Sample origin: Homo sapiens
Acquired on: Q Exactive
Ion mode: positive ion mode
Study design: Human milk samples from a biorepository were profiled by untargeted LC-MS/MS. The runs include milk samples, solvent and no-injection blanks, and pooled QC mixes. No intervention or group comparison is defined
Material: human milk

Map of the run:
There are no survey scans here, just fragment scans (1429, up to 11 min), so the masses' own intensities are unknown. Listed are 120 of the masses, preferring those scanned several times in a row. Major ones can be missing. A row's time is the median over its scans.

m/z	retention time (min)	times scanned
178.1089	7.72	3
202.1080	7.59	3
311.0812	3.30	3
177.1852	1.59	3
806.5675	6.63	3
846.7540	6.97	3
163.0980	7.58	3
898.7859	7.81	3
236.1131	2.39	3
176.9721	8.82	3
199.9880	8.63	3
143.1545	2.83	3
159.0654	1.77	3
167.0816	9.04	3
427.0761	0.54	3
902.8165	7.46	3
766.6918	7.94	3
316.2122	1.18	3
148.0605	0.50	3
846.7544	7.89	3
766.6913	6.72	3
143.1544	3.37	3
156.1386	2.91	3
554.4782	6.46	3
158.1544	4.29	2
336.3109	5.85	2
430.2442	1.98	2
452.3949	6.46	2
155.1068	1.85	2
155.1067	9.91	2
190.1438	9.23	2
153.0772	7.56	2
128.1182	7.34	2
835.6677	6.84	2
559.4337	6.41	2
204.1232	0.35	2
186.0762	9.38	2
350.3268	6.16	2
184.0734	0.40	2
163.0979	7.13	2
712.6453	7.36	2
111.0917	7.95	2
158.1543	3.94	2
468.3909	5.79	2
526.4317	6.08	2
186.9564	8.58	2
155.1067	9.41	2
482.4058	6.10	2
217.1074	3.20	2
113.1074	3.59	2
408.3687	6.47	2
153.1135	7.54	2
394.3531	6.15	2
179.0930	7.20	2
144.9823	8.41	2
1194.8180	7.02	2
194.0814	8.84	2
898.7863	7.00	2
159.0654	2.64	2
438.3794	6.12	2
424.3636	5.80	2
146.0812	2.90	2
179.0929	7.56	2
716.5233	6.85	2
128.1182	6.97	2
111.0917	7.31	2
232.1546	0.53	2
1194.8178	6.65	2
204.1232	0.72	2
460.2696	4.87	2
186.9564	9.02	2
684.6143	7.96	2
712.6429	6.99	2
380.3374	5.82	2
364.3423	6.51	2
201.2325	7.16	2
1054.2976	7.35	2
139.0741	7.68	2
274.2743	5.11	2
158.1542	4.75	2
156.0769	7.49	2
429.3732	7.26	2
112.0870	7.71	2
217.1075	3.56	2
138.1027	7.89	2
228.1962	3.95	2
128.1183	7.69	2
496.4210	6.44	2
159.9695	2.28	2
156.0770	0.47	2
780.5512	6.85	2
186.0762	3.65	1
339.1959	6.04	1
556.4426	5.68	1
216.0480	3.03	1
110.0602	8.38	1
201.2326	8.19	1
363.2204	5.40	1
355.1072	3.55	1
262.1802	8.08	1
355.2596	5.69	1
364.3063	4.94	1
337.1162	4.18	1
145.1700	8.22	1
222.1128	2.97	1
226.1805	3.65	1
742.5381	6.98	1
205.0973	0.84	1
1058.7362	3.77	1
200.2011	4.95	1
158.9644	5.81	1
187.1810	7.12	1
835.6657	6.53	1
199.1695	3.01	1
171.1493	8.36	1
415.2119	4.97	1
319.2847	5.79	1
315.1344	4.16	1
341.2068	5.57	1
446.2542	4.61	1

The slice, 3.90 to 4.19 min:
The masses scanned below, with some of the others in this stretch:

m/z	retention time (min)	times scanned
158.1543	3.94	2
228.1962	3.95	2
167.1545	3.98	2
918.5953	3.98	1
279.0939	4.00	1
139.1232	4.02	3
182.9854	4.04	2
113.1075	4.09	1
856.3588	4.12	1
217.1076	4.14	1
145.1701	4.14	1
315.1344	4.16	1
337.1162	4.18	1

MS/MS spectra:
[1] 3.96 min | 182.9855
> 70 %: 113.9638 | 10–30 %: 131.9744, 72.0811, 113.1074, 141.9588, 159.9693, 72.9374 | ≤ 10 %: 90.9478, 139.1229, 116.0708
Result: Likely inorganic or metal-containing ion. Confidence 0.80.

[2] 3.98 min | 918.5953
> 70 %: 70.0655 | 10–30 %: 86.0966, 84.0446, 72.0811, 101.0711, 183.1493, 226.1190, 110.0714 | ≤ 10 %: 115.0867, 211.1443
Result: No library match. Formula: undetermined. By mass alone: 115.0867 C5H11N2O+, 110.0714 C5H8N3+, 101.0711 C4H9N2O+, 86.0966 C5H12N+, 84.0446 C4H6NO+, 72.0811 C4H10N+, 70.0655 C4H8N+. Often a marker: 86.0966 (leucine or isoleucine immonium), 84.0446 (glutamate or glutamine fragment), 70.0655 (proline immonium); isomers are possible.

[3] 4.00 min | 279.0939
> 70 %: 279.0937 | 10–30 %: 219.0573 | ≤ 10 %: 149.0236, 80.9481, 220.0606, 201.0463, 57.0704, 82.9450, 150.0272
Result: Best ion formula, uncertain: C18H16OP+.

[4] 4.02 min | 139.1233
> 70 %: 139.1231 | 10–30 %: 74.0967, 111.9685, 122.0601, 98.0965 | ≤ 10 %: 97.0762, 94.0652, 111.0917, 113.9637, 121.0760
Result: Best ion formula, uncertain: C8H15N2+.

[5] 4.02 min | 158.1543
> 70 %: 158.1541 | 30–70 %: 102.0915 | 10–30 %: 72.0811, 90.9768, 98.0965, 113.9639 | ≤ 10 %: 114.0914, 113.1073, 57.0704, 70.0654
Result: Likely formula C9H19NO ([M+H]+, ion C9H20NO+). Confidence 0.87.
Peaks:
- m/z 158.1541 C9H20NO+ (precursor)
- m/z 114.0914 C6H12NO+
- m/z 102.0915 C5H12NO+
- m/z 98.0965 C6H12N+
- m/z 72.0811 C4H10N+
- m/z 70.0654 C4H8N+
- m/z 57.0704 C4H9+
Ranked candidates for C9H19NO [M+H]+:
- N-(2-methylpropyl)pentanamide, CCCCC(=O)NCC(C)C: 0.11
- 3-methyl-N-(2-methylpropyl)butanamide, CC(C)CNC(=O)CC(C)C: 0.08
- N,N-dibutylformamide, CCCCN(C=O)CCCC: 0.04
- something else: 0.77

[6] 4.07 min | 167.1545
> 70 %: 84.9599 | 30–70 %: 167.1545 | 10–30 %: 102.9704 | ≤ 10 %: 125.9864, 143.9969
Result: Best ion formula, uncertain: C10H19N2+. This ion alone may not settle the call. Much of the strong signal is not assigned to this ion.

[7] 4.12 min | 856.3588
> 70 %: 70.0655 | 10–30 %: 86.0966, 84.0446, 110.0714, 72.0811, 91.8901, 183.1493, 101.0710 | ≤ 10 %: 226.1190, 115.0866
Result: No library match. Formula: undetermined. By mass alone: 115.0866 C5H11N2O+, 110.0714 C5H8N3+, 101.0710 C4H9N2O+, 86.0966 C5H12N+, 84.0446 C4H6NO+, 72.0811 C4H10N+, 70.0655 C4H8N+. Often a marker: 110.0714 (histidine immonium), 86.0966 (leucine or isoleucine immonium), 84.0446 (glutamate or glutamine fragment); isomers are possible.

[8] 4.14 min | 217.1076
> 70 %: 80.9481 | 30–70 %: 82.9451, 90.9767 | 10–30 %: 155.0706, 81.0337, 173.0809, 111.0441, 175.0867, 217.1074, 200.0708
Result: Best ion formula, uncertain: C10H17O5+. This spectrum alone may not be enough to confirm it. Much of the strong signal is not assigned to this ion.

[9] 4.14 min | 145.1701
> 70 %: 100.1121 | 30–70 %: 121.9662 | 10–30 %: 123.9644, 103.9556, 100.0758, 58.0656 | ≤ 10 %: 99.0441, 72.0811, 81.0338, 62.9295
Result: Likely formula C8H20N2 ([M+H]+, ion C8H21N2+). Confidence 0.89. Likely class: Organonitrogen compounds.
Peaks:
- m/z 100.1121 C6H14N+
- m/z 72.0811 C4H10N+
- m/z 58.0656 C3H8N+
Ranked candidates for C8H20N2 [M+H]+:
- N,N'-diethylbutane-1,4-diamine, CCNCCCCNCC: 0.32
- something else: 0.68

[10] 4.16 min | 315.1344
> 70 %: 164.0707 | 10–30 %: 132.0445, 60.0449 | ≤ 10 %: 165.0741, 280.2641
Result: [M+H]+ of C17H18N2O4, probably COC(=O)Nc1ccc(Cc2ccc(NC(=O)OC)cc2)cc1. Confidence 0.73. Likely class: Benzene and substituted derivatives.
Peaks:
- m/z 164.0707 C9H10NO2+ (piece *Cc1ccc(NC(=O)OC)cc1)
- m/z 132.0445 C8H6NO+
- m/z 60.0449 C2H6NO+
Ranked candidates for C17H18N2O4 [M+H]+:
- COC(=O)Nc1ccc(Cc2ccc(NC(=O)OC)cc2)cc1: 0.73
- something else: 0.27

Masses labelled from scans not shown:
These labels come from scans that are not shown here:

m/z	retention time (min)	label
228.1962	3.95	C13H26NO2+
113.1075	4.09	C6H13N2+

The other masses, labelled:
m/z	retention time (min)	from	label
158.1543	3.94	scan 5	probably C9H19NO [M+H]+
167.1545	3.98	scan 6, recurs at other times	tentatively C10H19N2+ (the spectrum may be mixed) (perhaps background, or a peak's tail)
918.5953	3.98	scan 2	unassigned
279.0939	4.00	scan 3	tentatively C18H16OP+
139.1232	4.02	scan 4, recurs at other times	tentatively C8H15N2+ (perhaps background, or a peak's tail)
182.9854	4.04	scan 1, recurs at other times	probably an inorganic or metal-containing ion (perhaps background, or a peak's tail)
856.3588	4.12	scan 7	unassigned
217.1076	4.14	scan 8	tentatively C10H17O5+ (the spectrum may be mixed)
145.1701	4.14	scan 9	probably C8H20N2 [M+H]+
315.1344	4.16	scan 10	likely COC(=O)Nc1ccc(Cc2ccc(NC(=O)OC)cc2)cc1, C17H18N2O4 [M+H]+, usually a lab contaminant
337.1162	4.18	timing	probably [M+Na]+ of the molecule that gives 315.1344 (likely COC(=O)Nc1ccc(Cc2ccc(NC(=O)OC)cc2)cc1), usually a lab contaminant

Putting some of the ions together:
- At 4.16 min, 2 masses probably come from one molecule, likely COC(=O)Nc1ccc(Cc2ccc(NC(=O)OC)cc2)cc1 (C17H18N2O4), usually a lab contaminant: 315.1344 [M+H]+ and 337.1162 [M+Na]+.